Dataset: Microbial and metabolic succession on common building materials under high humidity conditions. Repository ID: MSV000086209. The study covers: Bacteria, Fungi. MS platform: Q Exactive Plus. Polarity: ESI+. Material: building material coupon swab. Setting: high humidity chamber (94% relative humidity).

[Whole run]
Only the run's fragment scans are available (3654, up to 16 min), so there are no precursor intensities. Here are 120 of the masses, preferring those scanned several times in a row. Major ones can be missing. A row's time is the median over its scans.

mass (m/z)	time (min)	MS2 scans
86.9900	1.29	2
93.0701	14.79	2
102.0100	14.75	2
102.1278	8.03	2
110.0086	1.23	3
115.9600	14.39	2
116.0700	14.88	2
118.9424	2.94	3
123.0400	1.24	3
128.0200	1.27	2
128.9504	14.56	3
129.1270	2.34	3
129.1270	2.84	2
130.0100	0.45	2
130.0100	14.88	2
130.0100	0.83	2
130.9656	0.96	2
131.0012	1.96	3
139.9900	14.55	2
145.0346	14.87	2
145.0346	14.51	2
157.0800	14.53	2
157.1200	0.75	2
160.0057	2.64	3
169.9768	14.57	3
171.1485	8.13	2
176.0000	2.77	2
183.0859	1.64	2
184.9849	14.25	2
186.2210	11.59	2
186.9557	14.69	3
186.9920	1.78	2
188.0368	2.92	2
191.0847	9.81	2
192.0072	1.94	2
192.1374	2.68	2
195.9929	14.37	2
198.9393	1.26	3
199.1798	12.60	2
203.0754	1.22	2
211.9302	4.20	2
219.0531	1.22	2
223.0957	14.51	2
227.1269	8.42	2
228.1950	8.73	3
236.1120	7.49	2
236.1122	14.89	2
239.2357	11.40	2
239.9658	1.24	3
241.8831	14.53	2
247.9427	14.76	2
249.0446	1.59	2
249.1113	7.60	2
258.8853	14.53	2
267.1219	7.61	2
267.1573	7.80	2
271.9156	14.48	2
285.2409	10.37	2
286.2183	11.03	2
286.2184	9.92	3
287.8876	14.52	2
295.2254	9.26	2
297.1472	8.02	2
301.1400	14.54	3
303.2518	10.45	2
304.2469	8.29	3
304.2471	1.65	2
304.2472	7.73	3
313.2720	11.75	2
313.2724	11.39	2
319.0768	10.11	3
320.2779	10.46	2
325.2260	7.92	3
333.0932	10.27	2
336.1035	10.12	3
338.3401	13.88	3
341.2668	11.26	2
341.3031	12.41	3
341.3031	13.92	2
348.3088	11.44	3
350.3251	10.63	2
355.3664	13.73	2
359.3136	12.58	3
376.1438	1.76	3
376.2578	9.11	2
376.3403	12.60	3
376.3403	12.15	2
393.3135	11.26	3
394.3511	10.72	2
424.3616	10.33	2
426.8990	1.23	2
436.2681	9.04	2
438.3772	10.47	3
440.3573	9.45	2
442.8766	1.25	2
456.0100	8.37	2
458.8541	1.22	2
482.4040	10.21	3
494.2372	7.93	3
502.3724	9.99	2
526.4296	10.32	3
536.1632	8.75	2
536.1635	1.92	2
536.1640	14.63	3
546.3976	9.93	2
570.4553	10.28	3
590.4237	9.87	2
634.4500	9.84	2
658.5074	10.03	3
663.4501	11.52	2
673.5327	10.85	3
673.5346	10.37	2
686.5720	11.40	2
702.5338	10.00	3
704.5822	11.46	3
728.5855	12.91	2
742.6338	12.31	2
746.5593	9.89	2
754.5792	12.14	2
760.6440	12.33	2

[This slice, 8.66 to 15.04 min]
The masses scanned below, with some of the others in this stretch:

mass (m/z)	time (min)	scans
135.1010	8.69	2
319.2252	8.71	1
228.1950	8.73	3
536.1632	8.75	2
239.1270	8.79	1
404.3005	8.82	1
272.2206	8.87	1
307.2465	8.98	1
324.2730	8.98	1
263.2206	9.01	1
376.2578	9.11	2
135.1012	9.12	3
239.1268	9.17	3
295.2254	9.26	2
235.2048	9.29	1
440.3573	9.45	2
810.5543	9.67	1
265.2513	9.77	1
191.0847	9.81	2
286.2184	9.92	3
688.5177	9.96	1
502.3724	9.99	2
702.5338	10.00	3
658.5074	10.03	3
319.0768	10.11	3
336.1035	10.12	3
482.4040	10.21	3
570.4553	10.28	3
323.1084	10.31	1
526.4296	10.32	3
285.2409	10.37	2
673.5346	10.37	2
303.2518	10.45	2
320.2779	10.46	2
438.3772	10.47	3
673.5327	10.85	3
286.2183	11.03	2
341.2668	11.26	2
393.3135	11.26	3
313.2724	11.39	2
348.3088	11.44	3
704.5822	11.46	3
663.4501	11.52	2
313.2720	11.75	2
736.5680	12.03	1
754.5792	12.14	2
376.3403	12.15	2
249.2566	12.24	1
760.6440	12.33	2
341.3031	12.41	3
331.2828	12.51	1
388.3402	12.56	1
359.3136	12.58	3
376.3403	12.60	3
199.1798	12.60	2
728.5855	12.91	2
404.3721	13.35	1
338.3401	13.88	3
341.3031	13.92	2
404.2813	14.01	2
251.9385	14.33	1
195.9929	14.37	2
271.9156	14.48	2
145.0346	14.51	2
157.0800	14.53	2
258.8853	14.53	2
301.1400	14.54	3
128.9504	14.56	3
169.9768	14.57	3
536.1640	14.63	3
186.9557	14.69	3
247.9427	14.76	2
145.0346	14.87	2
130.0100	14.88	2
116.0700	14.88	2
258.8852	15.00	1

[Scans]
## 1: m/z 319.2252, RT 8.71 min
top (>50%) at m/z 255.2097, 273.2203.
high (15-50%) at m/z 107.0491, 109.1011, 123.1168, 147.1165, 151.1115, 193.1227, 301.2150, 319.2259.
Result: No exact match. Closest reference: 7-hydroxy-1,4a-dimethyl-9-oxo-7-propan-2-yl-2,3,4,4b,5,6,10,10a-octahydrophenanthrene-1-carboxylic acid, CC(C)C1(O)C=C2C(=O)CC3C(C)(C(=O)O)CCCC3(C)C2CC1 ([M+H-H2O]+ 317.2111), shifted by +2.0157 (+H2). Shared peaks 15, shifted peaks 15. Ion formula C20H31O3+. Treat the relationship as a lead only.
Annotated peaks: 319.2259 = precursor; 301.2150 = C20H29O2+ loss of H2O; 273.2203 = C19H29O+ loss of CH2O2; 255.2097 = C19H27+ loss of CH2O2 + H2O; 151.1115 = C10H15O+ loss of C10H16O2; 147.1165 = C11H15+ loss of C9H16O3; 123.1168 = C9H15+ loss of C11H16O3; 109.1011 = C8H13+; 107.0491 = C7H7O+

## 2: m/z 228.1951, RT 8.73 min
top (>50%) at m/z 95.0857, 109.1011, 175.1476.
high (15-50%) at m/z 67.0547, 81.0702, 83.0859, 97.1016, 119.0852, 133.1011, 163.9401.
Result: Composition C13H26NO2+; not identified further. (p = 1.00). Class: Fatty Acyls.
Annotated peaks: 175.1476 = C13H19+ loss of 2 H2O + NH3; 133.1011 = C10H13+; 119.0852 = C9H11+; 109.1011 = C8H13+ loss of C5H13NO2; 97.1016 = C7H13+ loss of C6H13NO2; 95.0857 = C7H11+ loss of C6H15NO2; 83.0859 = C6H11+ loss of C7H15NO2; 81.0702 = C6H9+ loss of C7H17NO2; 67.0547 = C5H7+ loss of C8H19NO2

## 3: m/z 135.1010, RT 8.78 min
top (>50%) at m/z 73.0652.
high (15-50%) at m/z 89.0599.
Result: Composition C6H15O3+; not identified further. (p = 1.00).
Annotated peaks: 89.0599 = C4H9O2+ loss of C2H6O; 73.0652 = C4H9O+ loss of C2H6O2

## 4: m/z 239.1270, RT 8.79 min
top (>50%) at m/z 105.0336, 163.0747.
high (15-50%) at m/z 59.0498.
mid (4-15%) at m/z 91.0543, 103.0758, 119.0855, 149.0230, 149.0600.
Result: C13H19O4+; most likely C13H18O4 as [M+H]+. No structure assigned. (p = 0.99).
Candidates for C13H18O4 [M+H]+, with the chance of each: 2-[2-(2-methoxyethoxy)ethoxy]-1-phenylethanone, COCCOCCOCC(=O)c1ccccc1, p=0.14; 1-(2-hydroxypropoxy)propan-2-yl benzoate, CC(O)COCC(C)OC(=O)c1ccccc1, p=0.09; other, p=0.77
Annotated peaks: 163.0747 = C10H11O2+ loss of C3H8O2; 149.0600 = C9H9O2+ loss of C4H10O2; 119.0855 = C9H11+ loss of C4H8O4; 105.0336 = C7H5O+ loss of C6H14O3; 103.0758 = C5H11O2+ loss of C8H8O2; 91.0543 = C7H7+ loss of C6H12O4; 59.0498 = C3H7O+ loss of C10H12O3

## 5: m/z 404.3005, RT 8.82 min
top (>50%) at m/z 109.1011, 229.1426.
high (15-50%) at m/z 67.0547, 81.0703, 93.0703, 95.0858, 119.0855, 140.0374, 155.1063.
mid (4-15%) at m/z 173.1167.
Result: C21H42NO6+; most likely C21H38O6 as [M+NH4]+. No structure assigned. (p = 0.95).
Annotated peaks: 229.1426 = C12H21O4+ loss of C9H21NO2; 173.1167 = C9H17O3+; 155.1063 = C9H15O2+; 119.0855 = C9H11+; 109.1011 = C8H13+; 95.0858 = C7H11+; 93.0703 = C7H9+; 81.0703 = C6H9+; 67.0547 = C5H7+

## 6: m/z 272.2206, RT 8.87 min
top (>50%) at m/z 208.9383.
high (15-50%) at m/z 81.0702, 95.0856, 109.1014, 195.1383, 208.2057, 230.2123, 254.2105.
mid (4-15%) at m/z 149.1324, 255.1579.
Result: Composition C15H30NO3+; not identified further. (p = 0.97).
Annotated peaks: 254.2105 = C15H28NO2+ loss of H2O; 230.2123 = C13H28NO2+ loss of C2H2O; 208.2057 = C14H26N+ loss of CH2O2 + H2O; 195.1383 = C12H19O2+; 149.1324 = C11H17+; 109.1014 = C8H13+ loss of C7H17NO3; 95.0856 = C7H11+ loss of C8H19NO3; 81.0702 = C6H9+ loss of C9H21NO3

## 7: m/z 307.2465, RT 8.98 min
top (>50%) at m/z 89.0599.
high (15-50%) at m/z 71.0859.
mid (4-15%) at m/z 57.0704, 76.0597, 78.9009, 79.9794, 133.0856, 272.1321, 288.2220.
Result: Likely CCCCCCCCOCCOCCOCCOCCO (C16H34O5, [M+H]+). (p = 0.80). Class: Organooxygen compounds.
Candidates for C16H34O5 [M+H]+, with the chance of each: CCCCCCCCOCCOCCOCCOCCO, p=0.80; other, p=0.20
Annotated peaks: 133.0856 = C6H13O3+ (*CCOCCOCCO); 89.0599 = C4H9O2+ (*CCOCCO); 71.0859 = C5H11+ (*CCCCC); 57.0704 = C4H9+ (*CCCC)

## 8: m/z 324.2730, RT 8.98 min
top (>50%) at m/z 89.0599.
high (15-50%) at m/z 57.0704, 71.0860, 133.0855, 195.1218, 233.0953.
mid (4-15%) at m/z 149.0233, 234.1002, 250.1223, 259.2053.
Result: Comes out with scan 7, and the two masses fit one molecule, C16H34O5, as [M+H]+ there and [M+NH4]+ here. That would make the ion C16H38NO5+.
Candidates for C16H34O5 [M+NH4]+, with the chance of each: CCCCCCCCOCCOCCOCCOCCO, p=0.41; 2-[2-[2-(2-octan-3-yloxyethoxy)ethoxy]ethoxy]ethanol, CCCCCC(CC)OCCOCCOCCOCCO, p=0.12; 2-[2-[2-(2-octan-2-yloxyethoxy)ethoxy]ethoxy]ethanol, CCCCCCC(C)OCCOCCOCCOCCO, p=0.04; 2-[2-[2-[2-(3-methylheptoxy)ethoxy]ethoxy]ethoxy]ethanol, CCCCC(C)CCOCCOCCOCCOCCO, p=0.04; other, p=0.39
Annotated peaks: 195.1218 = C8H19O5+ loss of C8H19N; 133.0855 = C6H13O3+; 89.0599 = C4H9O2+; 71.0860 = C5H11+; 57.0704 = C4H9+

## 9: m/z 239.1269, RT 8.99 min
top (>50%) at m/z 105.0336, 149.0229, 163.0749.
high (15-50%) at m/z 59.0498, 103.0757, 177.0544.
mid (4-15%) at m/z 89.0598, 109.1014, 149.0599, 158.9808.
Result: C13H19O4+; most likely C13H18O4 as [M+H]+. No structure assigned. (p = 0.96).
Candidates for C13H18O4 [M+H]+, with the chance of each: 2-[2-(2-methoxyethoxy)ethoxy]-1-phenylethanone, COCCOCCOCC(=O)c1ccccc1, p=0.14; 1-(2-hydroxypropoxy)propan-2-yl benzoate, CC(O)COCC(C)OC(=O)c1ccccc1, p=0.09; other, p=0.77
Annotated peaks: 177.0544 = C10H9O3+; 163.0749 = C10H11O2+ loss of C3H8O2; 149.0599 = C9H9O2+ loss of C4H10O2; 109.1014 = C8H13+ loss of C5H6O4; 105.0336 = C7H5O+ loss of C6H14O3; 103.0757 = C5H11O2+ loss of C8H8O2; 89.0598 = C4H9O2+ loss of C9H10O2; 59.0498 = C3H7O+ loss of C10H12O3

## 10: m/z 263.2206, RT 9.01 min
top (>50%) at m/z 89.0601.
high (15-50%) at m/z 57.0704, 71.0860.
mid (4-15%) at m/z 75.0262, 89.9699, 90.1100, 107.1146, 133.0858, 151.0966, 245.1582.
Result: Tentatively 2-[2-(2-octoxyethoxy)ethoxy]ethanol, CCCCCCCCOCCOCCOCCO (C14H30O4, [M+H]+). (p = 0.69).
Candidates for C14H30O4 [M+H]+, with the chance of each: 2-[2-(2-octoxyethoxy)ethoxy]ethanol, CCCCCCCCOCCOCCOCCO, p=0.69; 2-[2-[2-(2-ethylhexoxy)ethoxy]ethoxy]ethanol, CCCCC(CC)COCCOCCOCCO, p=0.04; other, p=0.27
Annotated peaks: 151.0966 = C6H15O4+ loss of C8H16; 71.0860 = C5H11+ loss of C9H20O4; 57.0704 = C4H9+

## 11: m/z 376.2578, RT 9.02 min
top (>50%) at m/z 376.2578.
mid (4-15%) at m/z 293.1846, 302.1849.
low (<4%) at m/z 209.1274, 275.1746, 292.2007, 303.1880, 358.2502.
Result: Composition C21H34N3O3+; not identified further. (p = 0.93).
Annotated peaks: 376.2578 = precursor; 358.2502 = C21H32N3O2+ loss of H2O; 302.1849 = C17H24N3O2+ loss of C4H10O; 293.1846 = C16H25N2O3+ loss of C5H9N; 292.2007 = C16H26N3O2+ loss of C5H8O; 275.1746 = C16H23N2O2+ loss of C5H11NO; 209.1274 = C11H17N2O2+ loss of C10H17NO

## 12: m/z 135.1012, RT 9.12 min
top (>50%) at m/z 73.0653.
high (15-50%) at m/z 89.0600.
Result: Composition C6H15O3+; not identified further. (p = 1.00).
Annotated peaks: 89.0600 = C4H9O2+ loss of C2H6O; 73.0653 = C4H9O+ loss of C2H6O2

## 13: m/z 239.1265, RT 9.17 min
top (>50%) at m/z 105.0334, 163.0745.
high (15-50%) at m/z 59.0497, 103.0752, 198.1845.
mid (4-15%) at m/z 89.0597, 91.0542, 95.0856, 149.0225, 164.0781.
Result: C13H19O4+; most likely C13H18O4 as [M+H]+. No structure assigned. (p = 0.98).
Candidates for C13H18O4 [M+H]+, with the chance of each: 2-[2-(2-methoxyethoxy)ethoxy]-1-phenylethanone, COCCOCCOCC(=O)c1ccccc1, p=0.14; 1-(2-hydroxypropoxy)propan-2-yl benzoate, CC(O)COCC(C)OC(=O)c1ccccc1, p=0.09; other, p=0.77
Annotated peaks: 163.0745 = C10H11O2+ loss of C3H8O2; 105.0334 = C7H5O+ loss of C6H14O3; 103.0752 = C5H11O2+ loss of C8H8O2; 95.0856 = C7H11+ loss of C6H8O4; 91.0542 = C7H7+ loss of C6H12O4; 89.0597 = C4H9O2+ loss of C9H10O2; 59.0497 = C3H7O+ loss of C10H12O3

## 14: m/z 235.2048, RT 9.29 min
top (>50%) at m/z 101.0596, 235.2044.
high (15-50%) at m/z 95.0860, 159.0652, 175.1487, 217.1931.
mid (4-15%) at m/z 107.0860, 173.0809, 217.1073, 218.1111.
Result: Ion formula probably C16H27O+.

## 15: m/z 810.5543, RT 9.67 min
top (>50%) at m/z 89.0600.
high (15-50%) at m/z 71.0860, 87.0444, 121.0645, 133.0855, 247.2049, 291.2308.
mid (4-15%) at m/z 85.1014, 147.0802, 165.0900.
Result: C41H80NO14+; most likely C41H76O14 as [M+NH4]+. No structure assigned. (p = 0.93).
Candidates for C41H76O14 [M+NH4]+, with the chance of each: CCCCCCCCCc1ccc(OCCOCCOCCOCCOCCOCCOCCOCCOCCOCCOCCOCCOCCO)cc1, p=0.46; CCCCCCC(C)(C)c1ccc(OCCOCCOCCOCCOCCOCCOCCOCCOCCOCCOCCOCCOCCO)cc1, p=0.07; CCC(C)CCC(CC)c1ccc(OCCOCCOCCOCCOCCOCCOCCOCCOCCOCCOCCOCCOCCO)cc1, p=0.05; CCCCCC(C)(CC)c1ccc(OCCOCCOCCOCCOCCOCCOCCOCCOCCOCCOCCOCCOCCO)cc1, p=0.04; other, p=0.38
Annotated peaks: 291.2308 = C19H31O2+; 247.2049 = C17H27O+; 165.0900 = C10H13O2+; 147.0802 = C10H11O+; 133.0855 = C6H13O3+; 121.0645 = C8H9O+; 89.0600 = C4H9O2+; 87.0444 = C4H7O2+; 85.1014 = C6H13+; 71.0860 = C5H11+

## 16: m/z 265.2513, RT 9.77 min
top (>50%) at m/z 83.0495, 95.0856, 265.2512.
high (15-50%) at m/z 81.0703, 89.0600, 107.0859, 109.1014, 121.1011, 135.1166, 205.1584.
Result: Composition C18H33O+; not identified further. (p = 1.00).
Annotated peaks: 265.2512 = precursor; 135.1166 = C10H15+ loss of C8H18O; 121.1011 = C9H13+ loss of C9H20O; 109.1014 = C8H13+ loss of C10H20O; 107.0859 = C8H11+ loss of C10H22O; 95.0856 = C7H11+ loss of C11H22O; 83.0495 = C5H7O+ loss of C13H26; 81.0703 = C6H9+ loss of C12H24O

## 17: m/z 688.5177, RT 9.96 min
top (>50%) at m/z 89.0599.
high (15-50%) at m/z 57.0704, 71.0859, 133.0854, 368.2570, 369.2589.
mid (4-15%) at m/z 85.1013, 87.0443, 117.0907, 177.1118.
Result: Composition C34H74NO12+; not identified further. (p = 0.98).
Annotated peaks: 369.2589 = C28H33+; 368.2570 = C24H34NO2+; 177.1118 = C8H17O4+; 133.0854 = C6H13O3+; 117.0907 = C6H13O2+; 89.0599 = C4H9O2+; 87.0443 = C4H7O2+; 85.1013 = C6H13+; 71.0859 = C5H11+; 57.0704 = C4H9+

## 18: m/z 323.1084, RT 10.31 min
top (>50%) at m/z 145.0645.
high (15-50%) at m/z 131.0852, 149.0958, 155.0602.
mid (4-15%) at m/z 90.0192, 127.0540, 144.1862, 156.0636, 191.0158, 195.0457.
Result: By mass alone: 131.0852 C10H11+, 127.0540 C10H7+. No formula scored well. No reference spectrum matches.

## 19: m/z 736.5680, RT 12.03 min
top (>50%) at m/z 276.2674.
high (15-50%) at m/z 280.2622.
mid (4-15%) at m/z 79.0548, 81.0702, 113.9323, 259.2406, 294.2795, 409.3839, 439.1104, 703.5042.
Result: Ion formula probably C43H78NO8+. (p = 0.82).
Annotated peaks: 409.3839 = C30H49+; 294.2795 = C19H36NO+; 280.2622 = C18H34NO+; 276.2674 = C19H34N+; 259.2406 = C19H31+; 81.0702 = C6H9+; 79.0548 = C6H7+

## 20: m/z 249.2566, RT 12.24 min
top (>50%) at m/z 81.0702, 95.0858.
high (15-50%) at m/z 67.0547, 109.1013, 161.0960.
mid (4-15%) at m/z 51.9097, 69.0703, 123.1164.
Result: Composition C18H33+; not identified further. (p = 1.00).
Annotated peaks: 123.1164 = C9H15+ loss of C9H18; 109.1013 = C8H13+ loss of C10H20; 95.0858 = C7H11+ loss of C11H22; 81.0702 = C6H9+ loss of C12H24; 69.0703 = C5H9+ loss of C13H24; 67.0547 = C5H7+ loss of C13H26

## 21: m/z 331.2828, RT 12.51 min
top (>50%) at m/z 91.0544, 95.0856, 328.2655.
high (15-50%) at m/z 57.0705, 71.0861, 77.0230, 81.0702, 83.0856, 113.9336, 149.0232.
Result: Ion formula probably C19H39O4+. (p = 0.89).
Annotated peaks: 95.0856 = C7H11+; 91.0544 = C7H7+; 83.0856 = C6H11+; 81.0702 = C6H9+; 77.0230 = C2H5O3+; 71.0861 = C5H11+; 57.0705 = C4H9+

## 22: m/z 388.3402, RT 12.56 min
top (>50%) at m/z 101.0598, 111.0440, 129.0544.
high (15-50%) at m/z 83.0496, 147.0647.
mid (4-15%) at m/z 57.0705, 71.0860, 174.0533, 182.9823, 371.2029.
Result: Composition C22H46NO4+; not identified further. (p = 1.00).
Annotated peaks: 147.0647 = C6H11O4+; 129.0544 = C6H9O3+; 111.0440 = C6H7O2+; 101.0598 = C5H9O2+; 83.0496 = C5H7O+; 71.0860 = C5H11+; 57.0705 = C4H9+

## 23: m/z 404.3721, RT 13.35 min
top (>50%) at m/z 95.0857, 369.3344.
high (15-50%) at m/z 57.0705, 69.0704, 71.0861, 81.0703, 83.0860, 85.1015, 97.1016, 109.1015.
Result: Tentative: MG 20:0 (C23H46O4, [M+NH4]+).
Annotated peaks: 369.3344 = C23H45O3+ loss of H2O + NH3; 109.1015 = C8H13+; 97.1016 = C7H13+; 95.0857 = C7H11+; 85.1015 = C6H13+; 83.0860 = C6H11+; 81.0703 = C6H9+; 71.0861 = C5H11+

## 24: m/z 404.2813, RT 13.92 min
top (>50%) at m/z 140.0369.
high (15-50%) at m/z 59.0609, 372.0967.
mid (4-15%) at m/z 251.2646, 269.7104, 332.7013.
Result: C21H42NO4S+; most likely C21H41NO4S as [M+H]+. No structure assigned. (p = 0.97).
Candidates for C21H41NO4S [M+H]+, with the chance of each: 2-[methyl-[(Z)-octadec-9-enoyl]amino]ethanesulfonic acid, CCCCCCCCC=CCCCCCCCC(=O)N(C)CCS(=O)(=O)O, p=0.55; other, p=0.45
Annotated peaks: 140.0369 = C3H10NO3S+

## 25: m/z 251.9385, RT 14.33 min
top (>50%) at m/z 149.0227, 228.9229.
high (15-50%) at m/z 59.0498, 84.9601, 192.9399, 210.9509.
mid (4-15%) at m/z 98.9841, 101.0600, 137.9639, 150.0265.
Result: No formula scored well. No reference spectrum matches.

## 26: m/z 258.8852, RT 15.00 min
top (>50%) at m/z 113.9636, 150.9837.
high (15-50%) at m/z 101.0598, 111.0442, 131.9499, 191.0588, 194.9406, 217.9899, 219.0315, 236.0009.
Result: Reads as inorganic or metal-containing ion. (p = 0.80)

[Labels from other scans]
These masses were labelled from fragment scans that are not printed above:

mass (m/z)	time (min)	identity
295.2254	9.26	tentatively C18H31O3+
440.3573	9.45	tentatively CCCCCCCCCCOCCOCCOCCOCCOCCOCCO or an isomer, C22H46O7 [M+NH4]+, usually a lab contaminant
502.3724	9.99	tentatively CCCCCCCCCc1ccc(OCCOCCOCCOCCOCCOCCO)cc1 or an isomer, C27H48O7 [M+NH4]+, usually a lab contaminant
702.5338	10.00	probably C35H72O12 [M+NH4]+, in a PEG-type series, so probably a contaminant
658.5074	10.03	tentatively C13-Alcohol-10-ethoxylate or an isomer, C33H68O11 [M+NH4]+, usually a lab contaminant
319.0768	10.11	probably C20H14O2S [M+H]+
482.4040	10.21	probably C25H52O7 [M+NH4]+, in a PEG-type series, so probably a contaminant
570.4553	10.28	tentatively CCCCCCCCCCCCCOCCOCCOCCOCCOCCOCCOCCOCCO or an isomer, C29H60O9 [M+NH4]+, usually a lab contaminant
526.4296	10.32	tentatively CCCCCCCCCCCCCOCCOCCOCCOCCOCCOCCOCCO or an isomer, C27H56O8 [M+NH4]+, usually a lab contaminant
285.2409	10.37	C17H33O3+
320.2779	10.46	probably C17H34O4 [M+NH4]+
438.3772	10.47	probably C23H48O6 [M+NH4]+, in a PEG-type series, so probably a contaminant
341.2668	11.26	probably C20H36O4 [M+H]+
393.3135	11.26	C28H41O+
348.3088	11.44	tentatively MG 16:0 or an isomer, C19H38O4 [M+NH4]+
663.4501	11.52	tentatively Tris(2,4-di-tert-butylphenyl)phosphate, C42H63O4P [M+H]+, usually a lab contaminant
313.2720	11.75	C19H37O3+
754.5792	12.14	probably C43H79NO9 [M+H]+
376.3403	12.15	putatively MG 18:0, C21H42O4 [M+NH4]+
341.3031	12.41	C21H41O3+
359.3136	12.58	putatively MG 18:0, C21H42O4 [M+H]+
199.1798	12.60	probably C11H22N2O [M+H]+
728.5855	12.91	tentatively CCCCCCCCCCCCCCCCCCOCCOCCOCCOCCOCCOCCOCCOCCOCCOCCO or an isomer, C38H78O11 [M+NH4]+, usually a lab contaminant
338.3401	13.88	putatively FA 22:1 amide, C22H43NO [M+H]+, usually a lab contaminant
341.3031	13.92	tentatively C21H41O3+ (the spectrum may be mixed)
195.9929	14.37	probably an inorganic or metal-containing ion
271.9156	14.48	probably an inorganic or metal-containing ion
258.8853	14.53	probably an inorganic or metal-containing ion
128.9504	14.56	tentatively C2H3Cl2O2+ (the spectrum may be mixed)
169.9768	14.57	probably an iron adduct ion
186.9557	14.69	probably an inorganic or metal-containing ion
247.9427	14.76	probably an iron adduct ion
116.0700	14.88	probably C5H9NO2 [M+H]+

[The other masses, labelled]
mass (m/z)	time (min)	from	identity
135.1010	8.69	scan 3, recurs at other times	C6H15O3+ (perhaps background, or a peak's tail)
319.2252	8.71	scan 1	C20H31O3+
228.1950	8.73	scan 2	C13H26NO2+
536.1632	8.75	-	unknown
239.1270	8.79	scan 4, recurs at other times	probably C13H18O4 [M+H]+ (perhaps background, or a peak's tail)
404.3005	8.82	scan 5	probably C21H38O6 [M+NH4]+
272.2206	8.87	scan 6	C15H30NO3+
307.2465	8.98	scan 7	likely CCCCCCCCOCCOCCOCCOCCO, C16H34O5 [M+H]+, usually a lab contaminant
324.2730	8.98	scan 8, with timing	probably [M+NH4]+ of the molecule that gives 307.2465 (likely CCCCCCCCOCCOCCOCCOCCO), usually a lab contaminant
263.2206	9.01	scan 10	tentatively 2-[2-(2-octoxyethoxy)ethoxy]ethanol, C14H30O4 [M+H]+, usually a lab contaminant
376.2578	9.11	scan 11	C21H34N3O3+
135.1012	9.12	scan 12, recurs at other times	C6H15O3+ (perhaps background, or a peak's tail)
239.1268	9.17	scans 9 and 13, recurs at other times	probably C13H18O4 [M+H]+ (perhaps background, or a peak's tail)
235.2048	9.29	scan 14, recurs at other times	tentatively C16H27O+ (perhaps background, or a peak's tail)
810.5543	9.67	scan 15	probably C41H76O14 [M+NH4]+, in a PEG-type series, so probably a contaminant
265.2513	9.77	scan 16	C18H33O+
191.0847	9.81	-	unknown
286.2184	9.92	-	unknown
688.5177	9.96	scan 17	C34H74NO12+, in a PEG-type series, so probably a contaminant
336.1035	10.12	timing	probably [M+NH4]+ of the molecule that gives 319.0768 (C20H14O2S)
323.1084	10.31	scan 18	unknown
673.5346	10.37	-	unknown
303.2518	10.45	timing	probably [M+H]+ of the molecule that gives 320.2779 (C17H34O4)
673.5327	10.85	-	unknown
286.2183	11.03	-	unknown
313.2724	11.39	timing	probably [M+H-H2O]+ of the molecule that gives 348.3088 (tentatively MG 16:0 or an isomer)
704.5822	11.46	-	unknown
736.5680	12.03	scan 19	tentatively C43H78NO8+
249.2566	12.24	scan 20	C18H33+
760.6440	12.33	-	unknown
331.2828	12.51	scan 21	tentatively C19H39O4+
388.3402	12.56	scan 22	C22H46NO4+
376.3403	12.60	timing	probably [M+NH4]+ of the molecule that gives 359.3136 (putatively MG 18:0)
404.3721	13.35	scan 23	tentatively MG 20:0 or an isomer, C23H46O4 [M+NH4]+
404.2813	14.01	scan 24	probably C21H41NO4S [M+H]+
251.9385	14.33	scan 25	unknown
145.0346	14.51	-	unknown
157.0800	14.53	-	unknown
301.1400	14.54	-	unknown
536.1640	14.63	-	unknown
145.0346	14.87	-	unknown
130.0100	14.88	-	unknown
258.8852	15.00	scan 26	probably an inorganic or metal-containing ion

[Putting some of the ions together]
- At 8.98 min, 2 masses probably come from one molecule, likely CCCCCCCCOCCOCCOCCOCCO (C16H34O5), usually a lab contaminant: 307.2465 [M+H]+ and 324.2730 [M+NH4]+.
- At 10.11 min, 2 masses probably come from one molecule, C20H14O2S: 319.0768 [M+H]+ and 336.1035 [M+NH4]+.
- At 10.46 min, 2 masses probably come from one molecule, C17H34O4: 320.2779 [M+NH4]+ and 303.2518 [M+H]+.
- At 11.44 min, 2 masses probably come from one molecule, tentatively MG 16:0 or an isomer (C19H38O4): 348.3088 [M+NH4]+ and 313.2724 [M+H-H2O]+.
- At 12.58 min, 2 masses probably come from one molecule, putatively MG 18:0 (C21H42O4): 359.3136 [M+H]+ and 376.3403 [M+NH4]+.